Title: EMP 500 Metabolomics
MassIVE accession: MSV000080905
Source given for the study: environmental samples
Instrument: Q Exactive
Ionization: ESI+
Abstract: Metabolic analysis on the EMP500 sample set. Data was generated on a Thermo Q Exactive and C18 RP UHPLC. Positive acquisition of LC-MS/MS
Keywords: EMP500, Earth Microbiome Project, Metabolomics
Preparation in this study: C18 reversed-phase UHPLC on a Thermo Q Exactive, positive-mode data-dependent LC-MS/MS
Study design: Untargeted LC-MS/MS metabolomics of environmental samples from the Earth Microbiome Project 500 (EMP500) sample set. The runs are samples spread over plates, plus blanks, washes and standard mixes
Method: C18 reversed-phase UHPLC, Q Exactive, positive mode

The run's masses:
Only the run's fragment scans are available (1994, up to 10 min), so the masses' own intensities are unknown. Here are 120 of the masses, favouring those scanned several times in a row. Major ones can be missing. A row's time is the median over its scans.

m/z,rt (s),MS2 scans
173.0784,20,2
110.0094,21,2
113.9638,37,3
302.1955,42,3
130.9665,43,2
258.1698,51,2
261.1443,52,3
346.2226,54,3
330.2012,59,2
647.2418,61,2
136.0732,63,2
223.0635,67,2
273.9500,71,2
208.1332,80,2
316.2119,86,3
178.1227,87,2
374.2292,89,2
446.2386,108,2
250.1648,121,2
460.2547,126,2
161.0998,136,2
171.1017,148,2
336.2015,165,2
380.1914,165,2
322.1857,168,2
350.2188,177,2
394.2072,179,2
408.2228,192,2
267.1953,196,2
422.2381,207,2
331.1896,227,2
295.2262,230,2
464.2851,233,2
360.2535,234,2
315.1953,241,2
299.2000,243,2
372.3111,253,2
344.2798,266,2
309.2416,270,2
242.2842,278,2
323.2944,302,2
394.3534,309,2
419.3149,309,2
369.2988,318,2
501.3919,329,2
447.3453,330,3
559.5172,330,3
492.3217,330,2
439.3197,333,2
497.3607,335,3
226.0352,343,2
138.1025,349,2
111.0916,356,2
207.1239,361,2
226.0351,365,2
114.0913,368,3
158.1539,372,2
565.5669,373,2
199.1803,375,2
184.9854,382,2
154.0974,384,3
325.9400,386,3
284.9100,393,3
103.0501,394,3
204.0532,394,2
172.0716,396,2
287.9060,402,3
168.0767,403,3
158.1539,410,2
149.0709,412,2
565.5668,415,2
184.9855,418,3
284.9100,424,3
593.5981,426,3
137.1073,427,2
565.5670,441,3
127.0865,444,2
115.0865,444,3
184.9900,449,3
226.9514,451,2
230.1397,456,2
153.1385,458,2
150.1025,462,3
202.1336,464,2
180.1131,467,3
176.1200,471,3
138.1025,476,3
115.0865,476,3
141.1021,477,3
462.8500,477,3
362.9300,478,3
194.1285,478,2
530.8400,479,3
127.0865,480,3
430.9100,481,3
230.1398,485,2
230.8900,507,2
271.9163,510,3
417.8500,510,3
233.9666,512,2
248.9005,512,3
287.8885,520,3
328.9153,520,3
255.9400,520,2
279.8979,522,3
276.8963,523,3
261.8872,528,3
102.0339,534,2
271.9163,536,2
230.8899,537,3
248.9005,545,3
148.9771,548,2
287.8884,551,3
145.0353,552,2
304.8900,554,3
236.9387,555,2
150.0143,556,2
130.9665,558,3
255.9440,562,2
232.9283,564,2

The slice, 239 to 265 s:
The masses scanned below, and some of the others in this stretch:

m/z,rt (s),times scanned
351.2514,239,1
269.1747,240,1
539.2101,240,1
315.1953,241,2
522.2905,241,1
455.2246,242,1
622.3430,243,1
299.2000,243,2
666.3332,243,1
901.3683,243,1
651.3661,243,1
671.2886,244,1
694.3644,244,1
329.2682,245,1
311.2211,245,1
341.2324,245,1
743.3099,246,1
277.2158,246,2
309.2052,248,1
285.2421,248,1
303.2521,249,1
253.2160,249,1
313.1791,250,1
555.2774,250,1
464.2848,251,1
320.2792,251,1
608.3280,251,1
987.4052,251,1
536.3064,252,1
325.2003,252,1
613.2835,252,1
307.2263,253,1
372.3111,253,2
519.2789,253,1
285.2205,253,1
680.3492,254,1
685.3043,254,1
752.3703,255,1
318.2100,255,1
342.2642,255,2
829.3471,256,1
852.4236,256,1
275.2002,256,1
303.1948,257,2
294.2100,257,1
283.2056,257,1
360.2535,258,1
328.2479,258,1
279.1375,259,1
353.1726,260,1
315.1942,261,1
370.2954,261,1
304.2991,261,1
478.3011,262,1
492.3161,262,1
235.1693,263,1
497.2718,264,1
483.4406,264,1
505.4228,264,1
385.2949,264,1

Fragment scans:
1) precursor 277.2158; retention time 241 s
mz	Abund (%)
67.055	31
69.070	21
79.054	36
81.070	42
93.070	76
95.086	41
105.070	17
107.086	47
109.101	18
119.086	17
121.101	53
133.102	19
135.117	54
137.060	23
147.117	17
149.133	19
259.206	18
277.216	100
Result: Composition C18H29O2+; not identified further.
Peak formulas, by exact mass: 67.055: C5H7+; 69.070: C5H9+; 79.054: C6H7+; 81.070: C6H9+; 93.070: C7H9+; 95.086: C7H11+; 105.070: C8H9+; 107.086: C8H11+; 109.101: C8H13+; 119.086: C9H11+; 121.101: C9H13+; 133.102: C10H13+; 135.117: C10H15+; 137.060: C8H9O2+; 147.117: C11H15+; 149.133: C11H17+; 259.206: C18H27O+; 277.216: precursor

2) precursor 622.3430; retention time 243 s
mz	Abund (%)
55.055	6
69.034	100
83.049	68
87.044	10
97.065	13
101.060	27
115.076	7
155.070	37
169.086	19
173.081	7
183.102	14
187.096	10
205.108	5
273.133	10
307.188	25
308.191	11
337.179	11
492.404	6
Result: Likely formula C29H48O13 ([M+NH4]+, ion C29H52NO13+).
Peak formulas, by exact mass: 55.055: C4H7+; 69.034: C4H5O+; 83.049: C5H7O+; 87.044: C4H7O2+; 97.065: C6H9O+; 101.060: C5H9O2+; 115.076: C6H11O2+; 155.070: C8H11O3+; 169.086: C9H13O3+; 173.081: C8H13O4+; 183.102: C10H15O3+; 187.096: C9H15O4+; 205.108: C9H17O5+; 273.133: C13H21O6+; 337.179: C22H25O3+

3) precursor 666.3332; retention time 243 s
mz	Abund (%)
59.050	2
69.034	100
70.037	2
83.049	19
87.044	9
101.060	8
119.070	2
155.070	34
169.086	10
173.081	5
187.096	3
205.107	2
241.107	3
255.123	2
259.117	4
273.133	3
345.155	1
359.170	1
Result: Likely formula C30H48O15 ([M+NH4]+, ion C30H52NO15+). Likely class: Carboxylic acids and derivatives.
Peak formulas, by exact mass: 69.034: C4H5O+; 83.049: C5H7O+; 87.044: C4H7O2+; 101.060: C5H9O2+; 155.070: C8H11O3+; 169.086: C9H13O3+; 173.081: C8H13O4+

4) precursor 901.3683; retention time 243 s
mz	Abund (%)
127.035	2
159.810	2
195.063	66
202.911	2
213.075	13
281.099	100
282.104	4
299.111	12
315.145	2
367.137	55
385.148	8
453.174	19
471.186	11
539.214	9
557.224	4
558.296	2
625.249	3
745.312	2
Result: Likely CC(O)CC(=O)OC(C)CC(=O)OC(C)CC(=O)OC(C)CC(=O)OC(C)CC(=O)OC(C)CC(=O)OC(C)CC(=O)OC(C)CC(=O)OC(C)CC(=O)OC(C)CC(=O)O (C40H62O21, [M+Na]+).
Possible structures for C40H62O21 [M+Na]+ (probability): CC(O)CC(=O)OC(C)CC(=O)OC(C)CC(=O)OC(C)CC(=O)OC(C)CC(=O)OC(C)CC(=O)OC(C)CC(=O)OC(C)CC(=O)OC(C)CC(=O)OC(C)CC(=O)O: 77%; something else: 23%
Peak formulas, by exact mass: 195.063: C8H12NaO4+; 281.099: C12H18NaO6+; 367.137: C16H24NaO8+; 539.214: C26H35O12+

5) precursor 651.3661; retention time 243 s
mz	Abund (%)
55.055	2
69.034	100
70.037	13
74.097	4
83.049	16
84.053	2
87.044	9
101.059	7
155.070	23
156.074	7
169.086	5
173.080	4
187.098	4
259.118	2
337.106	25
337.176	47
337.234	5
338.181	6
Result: Fragments with one fitting formula: 87.044 C4H7O2+, 69.034 C4H5O+.

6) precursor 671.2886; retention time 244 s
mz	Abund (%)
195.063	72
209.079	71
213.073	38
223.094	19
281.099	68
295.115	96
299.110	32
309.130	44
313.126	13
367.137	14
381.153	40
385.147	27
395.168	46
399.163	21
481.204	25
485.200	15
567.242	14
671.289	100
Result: Appears at about the same time as scan 3, and together they fit one molecule, C30H48O15, as [M+NH4]+ there and [M+Na]+ here. That would make the ion C30H48NaO15+.
Peak formulas, by exact mass: 195.063: C8H12NaO4+; 209.079: C9H14NaO4+; 213.073: C8H14NaO5+; 223.094: C10H16NaO4+; 281.099: C12H18NaO6+; 295.115: C13H20NaO6+; 299.110: C12H20NaO7+; 309.130: C14H22NaO6+; 313.126: C13H22NaO7+; 367.137: C16H24NaO8+; 399.163: C17H28NaO9+; 671.289: precursor

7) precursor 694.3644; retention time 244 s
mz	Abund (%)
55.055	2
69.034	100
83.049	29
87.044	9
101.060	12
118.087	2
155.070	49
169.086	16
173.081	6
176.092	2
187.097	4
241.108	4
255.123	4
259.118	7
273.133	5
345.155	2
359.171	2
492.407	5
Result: Likely formula C32H52O15 ([M+NH4]+, ion C32H56NO15+). Likely class: Carboxylic acids and derivatives.
Peak formulas, by exact mass: 69.034: C4H5O+; 83.049: C5H7O+; 87.044: C4H7O2+; 101.060: C5H9O2+; 155.070: C8H11O3+; 169.086: C9H13O3+; 173.081: C8H13O4+; 187.097: C9H15O4+; 241.108: C12H17O5+; 259.118: C12H19O6+; 273.133: C13H21O6+

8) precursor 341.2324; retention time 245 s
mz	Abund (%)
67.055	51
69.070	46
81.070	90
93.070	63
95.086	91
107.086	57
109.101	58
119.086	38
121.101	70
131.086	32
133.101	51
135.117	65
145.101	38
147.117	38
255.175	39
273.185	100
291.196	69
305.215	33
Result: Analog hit: FA 18:2;O3 | [M+H-H2O]+ | delta +30.0106 | +CH2O. (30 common, 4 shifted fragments) That gives C19H33O5+. Treat the relationship as a lead only.
Peak formulas, by exact mass: 67.055: C5H7+; 69.070: C5H9+; 81.070: C6H9+; 93.070: C7H9+; 95.086: C7H11+; 107.086: C8H11+; 109.101: C8H13+; 119.086: C9H11+; 121.101: C9H13+; 131.086: C10H11+; 133.101: C10H13+; 135.117: C10H15+; 145.101: C11H13+; 147.117: C11H15+

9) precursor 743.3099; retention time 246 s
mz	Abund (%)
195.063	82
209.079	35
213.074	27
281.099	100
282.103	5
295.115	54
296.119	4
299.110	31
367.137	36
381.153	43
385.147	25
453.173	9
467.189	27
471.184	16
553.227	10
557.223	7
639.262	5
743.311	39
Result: Likely formula C33H52O17 ([M+Na]+, ion C33H52NaO17+).
Possible structures for C33H52O17 [M+Na]+ (probability): COC(=O)CC(C)OC(=O)CC(C)OC(=O)CC(C)OC(=O)CC(C)OC(=O)CC(C)OC(=O)CC(C)OC(=O)CC(C)OC(=O)CC(C)O (in silico): 16%; something else: 84%
Peak formulas, by exact mass: 195.063: C8H12NaO4+; 209.079: C9H14NaO4+; 213.074: C8H14NaO5+; 281.099: C12H18NaO6+; 295.115: C13H20NaO6+; 299.110: C12H20NaO7+; 367.137: C16H24NaO8+; 385.147: C16H26NaO9+; 453.173: C20H30NaO10+; 743.311: precursor

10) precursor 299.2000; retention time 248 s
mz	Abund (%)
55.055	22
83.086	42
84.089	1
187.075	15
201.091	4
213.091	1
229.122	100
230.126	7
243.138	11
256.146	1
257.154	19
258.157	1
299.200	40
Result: Composition C20H27O2+; not identified further.
Peak formulas, by exact mass: 55.055: C4H7+; 83.086: C6H11+; 187.075: C12H11O2+; 229.122: C15H17O2+; 243.138: C16H19O2+; 257.154: C17H21O2+; 299.200: precursor

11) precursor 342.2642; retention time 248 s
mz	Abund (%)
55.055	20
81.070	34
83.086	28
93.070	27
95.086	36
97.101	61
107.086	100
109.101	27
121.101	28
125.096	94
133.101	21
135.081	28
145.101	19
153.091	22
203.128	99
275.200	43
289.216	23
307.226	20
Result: Likely formula C19H32O4 ([M+NH4]+, ion C19H36NO4+).
Peak formulas, by exact mass: 55.055: C4H7+; 81.070: C6H9+; 83.086: C6H11+; 93.070: C7H9+; 95.086: C7H11+; 97.101: C7H13+; 107.086: C8H11+; 109.101: C8H13+; 121.101: C9H13+; 125.096: C8H13O+; 133.101: C10H13+; 135.081: C9H11O+; 145.101: C11H13+; 153.091: C9H13O2+; 203.128: C10H19O4+; 275.200: C18H27O2+; 289.216: C19H29O2+; 307.226: C19H31O3+

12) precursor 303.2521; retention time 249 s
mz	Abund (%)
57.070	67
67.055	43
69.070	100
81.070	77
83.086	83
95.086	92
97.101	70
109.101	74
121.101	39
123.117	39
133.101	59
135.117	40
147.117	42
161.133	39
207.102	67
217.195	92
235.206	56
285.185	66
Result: Likely formula C17H34O4 ([M+H]+, ion C17H35O4+). Likely class: Fatty Acyls.
Possible structures for C17H34O4 [M+H]+ (probability): methyl 10,16-dihydroxyhexadecanoate, COC(=O)CCCCCCCCC(O)CCCCCCO: 28%; methyl 9,16-dihydroxyhexadecanoate, COC(=O)CCCCCCCC(O)CCCCCCCO: 14%; methyl 7,16-dihydroxyhexadecanoate, COC(=O)CCCCCC(O)CCCCCCCCCO: 4%; methyl 8,16-dihydroxyhexadecanoate, COC(=O)CCCCCCC(O)CCCCCCCCO: 3%; something else: 51%
Peak formulas, by exact mass: 57.070: C4H9+; 67.055: C5H7+; 69.070: C5H9+; 81.070: C6H9+; 83.086: C6H11+; 95.086: C7H11+; 97.101: C7H13+; 109.101: C8H13+; 121.101: C9H13+; 123.117: C9H15+; 133.101: C10H13+; 135.117: C10H15+; 147.117: C11H15+; 161.133: C12H17+; 217.195: C16H25+; 235.206: C16H27O+

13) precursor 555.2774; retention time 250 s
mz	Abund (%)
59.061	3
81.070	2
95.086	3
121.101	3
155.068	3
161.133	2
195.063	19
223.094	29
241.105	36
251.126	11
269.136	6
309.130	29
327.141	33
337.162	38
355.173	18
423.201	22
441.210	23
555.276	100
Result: Ion formula probably C26H44NaO11+.
Peak formulas, by exact mass: 81.070: C6H9+; 95.086: C7H11+; 121.101: C9H13+; 155.068: C6H12NaO3+; 161.133: C12H17+; 195.063: C8H12NaO4+; 223.094: C10H16NaO4+; 241.105: C10H18NaO5+; 251.126: C12H20NaO4+; 269.136: C12H22NaO5+; 309.130: C14H22NaO6+; 327.141: C14H24NaO7+; 337.162: C16H26NaO6+; 355.173: C16H28NaO7+; 423.201: C20H32NaO8+; 555.276: precursor

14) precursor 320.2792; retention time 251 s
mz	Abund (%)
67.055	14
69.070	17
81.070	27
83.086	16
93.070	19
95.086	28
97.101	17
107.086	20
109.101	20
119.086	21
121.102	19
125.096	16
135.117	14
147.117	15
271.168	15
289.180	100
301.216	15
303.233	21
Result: Elutes with scan 12, and the two masses fit one molecule, C17H34O4, as [M+H]+ there and [M+NH4]+ here. That would make the ion C17H38NO4+.
Peak formulas, by exact mass: 67.055: C5H7+; 69.070: C5H9+; 81.070: C6H9+; 83.086: C6H11+; 93.070: C7H9+; 95.086: C7H11+; 97.101: C7H13+; 107.086: C8H11+; 109.101: C8H13+; 119.086: C9H11+; 121.102: C9H13+; 125.096: C8H13O+; 135.117: C10H15+; 147.117: C11H15+

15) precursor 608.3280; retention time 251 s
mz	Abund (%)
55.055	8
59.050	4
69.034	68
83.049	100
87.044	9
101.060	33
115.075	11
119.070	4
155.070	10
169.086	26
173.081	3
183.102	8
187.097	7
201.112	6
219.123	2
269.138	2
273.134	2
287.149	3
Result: Likely formula C28H46O13 ([M+NH4]+, ion C28H50NO13+).
Peak formulas, by exact mass: 55.055: C4H7+; 59.050: C3H7O+; 69.034: C4H5O+; 83.049: C5H7O+; 87.044: C4H7O2+; 101.060: C5H9O2+; 115.075: C6H11O2+; 155.070: C8H11O3+; 169.086: C9H13O3+; 183.102: C10H15O3+; 187.097: C9H15O4+; 201.112: C10H17O4+

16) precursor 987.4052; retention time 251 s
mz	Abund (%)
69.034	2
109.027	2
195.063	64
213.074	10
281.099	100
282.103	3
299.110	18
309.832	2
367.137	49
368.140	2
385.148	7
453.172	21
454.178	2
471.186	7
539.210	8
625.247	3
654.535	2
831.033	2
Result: Likely formula C44H68O23 ([M+Na]+, ion C44H68NaO23+). Likely class: Carboxylic acids and derivatives.
Possible structures for C44H68O23 [M+Na]+ (probability): CC(O)CC(=O)OC(C)CC(=O)OC(C)CC(=O)OC(C)CC(=O)OC(C)CC(=O)OC(C)CC(=O)OC(C)CC(=O)OC(C)CC(=O)OC(C)CC(=O)OC(C)CC(=O)OC(C)CC(=O)O (in silico): 22%; something else: 78%
Peak formulas, by exact mass: 195.063: C8H12NaO4+; 213.074: C8H14NaO5+; 281.099: C12H18NaO6+; 299.110: C12H20NaO7+; 367.137: C16H24NaO8+

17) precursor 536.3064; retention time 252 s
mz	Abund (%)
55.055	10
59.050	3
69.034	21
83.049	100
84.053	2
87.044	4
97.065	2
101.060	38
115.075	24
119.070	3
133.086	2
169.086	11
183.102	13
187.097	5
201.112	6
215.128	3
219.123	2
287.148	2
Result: Likely formula C25H42O11 ([M+NH4]+, ion C25H46NO11+).
Peak formulas, by exact mass: 55.055: C4H7+; 69.034: C4H5O+; 83.049: C5H7O+; 87.044: C4H7O2+; 101.060: C5H9O2+; 115.075: C6H11O2+; 169.086: C9H13O3+; 183.102: C10H15O3+; 187.097: C9H15O4+; 201.112: C10H17O4+

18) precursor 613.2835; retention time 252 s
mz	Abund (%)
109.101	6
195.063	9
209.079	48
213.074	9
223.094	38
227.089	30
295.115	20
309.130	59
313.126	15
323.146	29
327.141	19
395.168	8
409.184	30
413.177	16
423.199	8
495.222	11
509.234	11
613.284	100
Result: Elutes with scan 15, and the two masses fit one molecule, C28H46O13, as [M+NH4]+ there and [M+Na]+ here. The ion is then C28H46NaO13+.
Peak formulas, by exact mass: 109.101: C8H13+; 195.063: C8H12NaO4+; 209.079: C9H14NaO4+; 213.074: C8H14NaO5+; 223.094: C10H16NaO4+; 227.089: C9H16NaO5+; 295.115: C13H20NaO6+; 309.130: C14H22NaO6+; 313.126: C13H22NaO7+; 323.146: C15H24NaO6+; 327.141: C14H24NaO7+; 395.168: C18H28NaO8+; 413.177: C18H30NaO9+; 509.234: C24H38NaO10+; 613.284: precursor

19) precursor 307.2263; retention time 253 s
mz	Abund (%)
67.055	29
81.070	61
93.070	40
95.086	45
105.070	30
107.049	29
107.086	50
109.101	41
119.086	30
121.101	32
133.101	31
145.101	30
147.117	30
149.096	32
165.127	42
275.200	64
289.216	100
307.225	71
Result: Comes out with scan 11, and together they fit one molecule, C19H32O4, as [M+NH4]+ there and [M+H-H2O]+ here. The ion is then C19H31O3+.
Peak formulas, by exact mass: 67.055: C5H7+; 81.070: C6H9+; 93.070: C7H9+; 95.086: C7H11+; 105.070: C8H9+; 107.049: C7H7O+; 107.086: C8H11+; 109.101: C8H13+; 119.086: C9H11+; 121.101: C9H13+; 133.101: C10H13+; 145.101: C11H13+; 147.117: C11H15+; 149.096: C10H13O+; 165.127: C11H17O+; 275.200: C18H27O2+; 289.216: C19H29O2+; 307.225: precursor

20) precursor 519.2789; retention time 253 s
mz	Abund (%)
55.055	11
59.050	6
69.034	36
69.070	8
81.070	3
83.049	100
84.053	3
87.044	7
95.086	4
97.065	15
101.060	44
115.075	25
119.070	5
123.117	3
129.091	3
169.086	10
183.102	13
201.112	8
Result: Comes out with scan 17, and the two masses fit one molecule, C25H42O11, as [M+NH4]+ there and [M+H]+ here. So this ion is probably C25H43O11+.
Peak formulas, by exact mass: 55.055: C4H7+; 59.050: C3H7O+; 69.034: C4H5O+; 69.070: C5H9+; 83.049: C5H7O+; 87.044: C4H7O2+; 95.086: C7H11+; 97.065: C6H9O+; 101.060: C5H9O2+; 115.075: C6H11O2+; 119.070: C5H11O3+; 169.086: C9H13O3+; 183.102: C10H15O3+; 201.112: C10H17O4+

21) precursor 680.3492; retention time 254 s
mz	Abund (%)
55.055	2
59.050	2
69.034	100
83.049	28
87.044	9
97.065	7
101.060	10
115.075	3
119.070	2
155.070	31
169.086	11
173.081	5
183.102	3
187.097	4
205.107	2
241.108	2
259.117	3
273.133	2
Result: Likely formula C31H50O15 ([M+NH4]+, ion C31H54NO15+).
Peak formulas, by exact mass: 69.034: C4H5O+; 83.049: C5H7O+; 87.044: C4H7O2+; 97.065: C6H9O+; 101.060: C5H9O2+; 155.070: C8H11O3+; 169.086: C9H13O3+; 173.081: C8H13O4+

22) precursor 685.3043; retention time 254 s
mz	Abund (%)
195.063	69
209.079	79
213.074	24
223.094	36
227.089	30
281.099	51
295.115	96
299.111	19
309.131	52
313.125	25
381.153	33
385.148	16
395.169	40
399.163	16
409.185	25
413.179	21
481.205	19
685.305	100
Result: Elutes with scan 21, and together they fit one molecule, C31H50O15, as [M+NH4]+ there and [M+Na]+ here. The ion is then C31H50NaO15+.
Peak formulas, by exact mass: 195.063: C8H12NaO4+; 209.079: C9H14NaO4+; 213.074: C8H14NaO5+; 223.094: C10H16NaO4+; 227.089: C9H16NaO5+; 281.099: C12H18NaO6+; 295.115: C13H20NaO6+; 299.111: C12H20NaO7+; 309.131: C14H22NaO6+; 313.125: C13H22NaO7+; 685.305: precursor

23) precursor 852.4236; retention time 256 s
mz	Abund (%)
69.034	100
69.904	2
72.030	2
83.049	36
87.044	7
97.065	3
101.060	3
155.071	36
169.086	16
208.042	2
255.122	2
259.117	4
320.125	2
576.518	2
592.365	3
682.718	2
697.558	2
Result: Fragments with one fitting formula: 87.044 C4H7O2+, 69.034 C4H5O+.

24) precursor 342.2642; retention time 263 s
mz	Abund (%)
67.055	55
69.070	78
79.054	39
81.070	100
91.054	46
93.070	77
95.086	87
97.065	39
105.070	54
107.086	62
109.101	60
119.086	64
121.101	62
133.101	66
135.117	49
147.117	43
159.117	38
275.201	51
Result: Likely formula C19H32O4 ([M+NH4]+, ion C19H36NO4+).
Peak formulas, by exact mass: 67.055: C5H7+; 69.070: C5H9+; 79.054: C6H7+; 81.070: C6H9+; 91.054: C7H7+; 93.070: C7H9+; 95.086: C7H11+; 97.065: C6H9O+; 105.070: C8H9+; 107.086: C8H11+; 109.101: C8H13+; 119.086: C9H11+; 121.101: C9H13+; 133.101: C10H13+; 135.117: C10H15+; 147.117: C11H15+; 159.117: C12H15+; 275.201: C18H27O2+

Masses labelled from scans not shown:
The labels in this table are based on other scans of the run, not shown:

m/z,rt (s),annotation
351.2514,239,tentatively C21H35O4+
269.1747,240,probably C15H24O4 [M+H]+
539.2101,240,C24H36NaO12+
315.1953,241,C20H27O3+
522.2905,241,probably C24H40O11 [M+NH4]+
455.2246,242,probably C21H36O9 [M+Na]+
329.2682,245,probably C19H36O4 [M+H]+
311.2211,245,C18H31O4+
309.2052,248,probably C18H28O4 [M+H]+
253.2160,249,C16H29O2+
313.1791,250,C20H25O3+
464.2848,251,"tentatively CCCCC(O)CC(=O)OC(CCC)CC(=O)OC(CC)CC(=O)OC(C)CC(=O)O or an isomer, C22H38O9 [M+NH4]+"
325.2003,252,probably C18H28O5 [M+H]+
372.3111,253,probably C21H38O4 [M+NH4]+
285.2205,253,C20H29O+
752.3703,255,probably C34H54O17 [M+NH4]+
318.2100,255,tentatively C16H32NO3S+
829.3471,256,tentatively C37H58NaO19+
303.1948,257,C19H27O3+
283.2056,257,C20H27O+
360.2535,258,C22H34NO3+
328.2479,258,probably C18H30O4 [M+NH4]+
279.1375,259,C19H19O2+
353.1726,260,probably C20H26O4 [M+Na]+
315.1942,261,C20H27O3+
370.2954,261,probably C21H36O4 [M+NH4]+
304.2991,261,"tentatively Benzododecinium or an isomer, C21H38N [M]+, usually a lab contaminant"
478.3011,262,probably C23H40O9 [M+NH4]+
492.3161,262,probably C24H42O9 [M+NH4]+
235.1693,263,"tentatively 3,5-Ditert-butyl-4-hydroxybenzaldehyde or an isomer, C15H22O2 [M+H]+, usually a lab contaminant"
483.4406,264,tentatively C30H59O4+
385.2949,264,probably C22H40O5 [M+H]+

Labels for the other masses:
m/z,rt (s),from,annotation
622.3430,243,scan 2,probably C29H48O13 [M+NH4]+
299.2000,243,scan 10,C20H27O2+
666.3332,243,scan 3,probably C30H48O15 [M+NH4]+
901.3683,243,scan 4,"likely CC(O)CC(=O)OC(C)CC(=O)OC(C)CC(=O)OC(C)CC(=O)OC(C)CC(=O)OC(C)CC(=O)OC(C)CC(=O)OC(C)CC(=O)OC(C)CC(=O)OC(C)CC(=O)O, C40H62O21 [M+Na]+"
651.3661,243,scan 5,not assigned
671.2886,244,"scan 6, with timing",probably [M+Na]+ of the molecule that gives 666.3332 (C30H48O15)
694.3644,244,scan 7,probably C32H52O15 [M+NH4]+
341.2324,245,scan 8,C19H33O5+
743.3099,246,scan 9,probably C33H52O17 [M+Na]+
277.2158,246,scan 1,C18H29O2+
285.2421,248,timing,probably [M+H-H2O]+ of the molecule that gives 303.2521 (C17H34O4)
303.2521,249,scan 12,probably C17H34O4 [M+H]+
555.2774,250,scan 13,tentatively C26H44NaO11+
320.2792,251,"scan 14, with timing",probably [M+NH4]+ of the molecule that gives 303.2521 (C17H34O4)
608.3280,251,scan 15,probably C28H46O13 [M+NH4]+
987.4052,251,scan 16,probably C44H68O23 [M+Na]+
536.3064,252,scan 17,probably C25H42O11 [M+NH4]+
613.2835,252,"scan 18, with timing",probably [M+Na]+ of the molecule that gives 608.3280 (C28H46O13)
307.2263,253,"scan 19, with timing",probably [M+H-H2O]+ of the molecule that gives 342.2642 (C19H32O4)
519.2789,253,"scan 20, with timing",probably [M+H]+ of the molecule that gives 536.3064 (C25H42O11)
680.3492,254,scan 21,probably C31H50O15 [M+NH4]+
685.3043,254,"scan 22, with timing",probably [M+Na]+ of the molecule that gives 680.3492 (C31H50O15)
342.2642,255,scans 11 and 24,probably C19H32O4 [M+NH4]+
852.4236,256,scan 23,not assigned
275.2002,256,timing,probably [M+H-2H2O]+ of the molecule that gives 328.2479 (C18H30O4)
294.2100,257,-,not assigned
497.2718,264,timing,probably [M+Na]+ of the molecule that gives 492.3161 (C24H42O9)
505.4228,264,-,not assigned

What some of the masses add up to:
- At 243 s, 2 masses probably come from one molecule, C30H48O15: 666.3332 [M+NH4]+ and 671.2886 [M+Na]+.
- At 249 s, 3 masses probably come from one molecule, C17H34O4: 303.2521 [M+H]+, 320.2792 [M+NH4]+ and 285.2421 [M+H-H2O]+.
- At 251 s, 2 masses probably come from one molecule, C28H46O13: 608.3280 [M+NH4]+ and 613.2835 [M+Na]+.
- At 252 s, 2 masses probably come from one molecule, C25H42O11: 536.3064 [M+NH4]+ and 519.2789 [M+H]+.
- At 254 s, 2 masses probably come from one molecule, C31H50O15: 680.3492 [M+NH4]+ and 685.3043 [M+Na]+.
- At 255 s, 2 masses probably come from one molecule, C19H32O4: 342.2642 [M+NH4]+ and 307.2263 [M+H-H2O]+.
- At 258 s, 2 masses probably come from one molecule, C18H30O4: 328.2479 [M+NH4]+ and 275.2002 [M+H-2H2O]+.
- At 262 s, 2 masses probably come from one molecule, C24H42O9: 492.3161 [M+NH4]+ and 497.2718 [M+Na]+.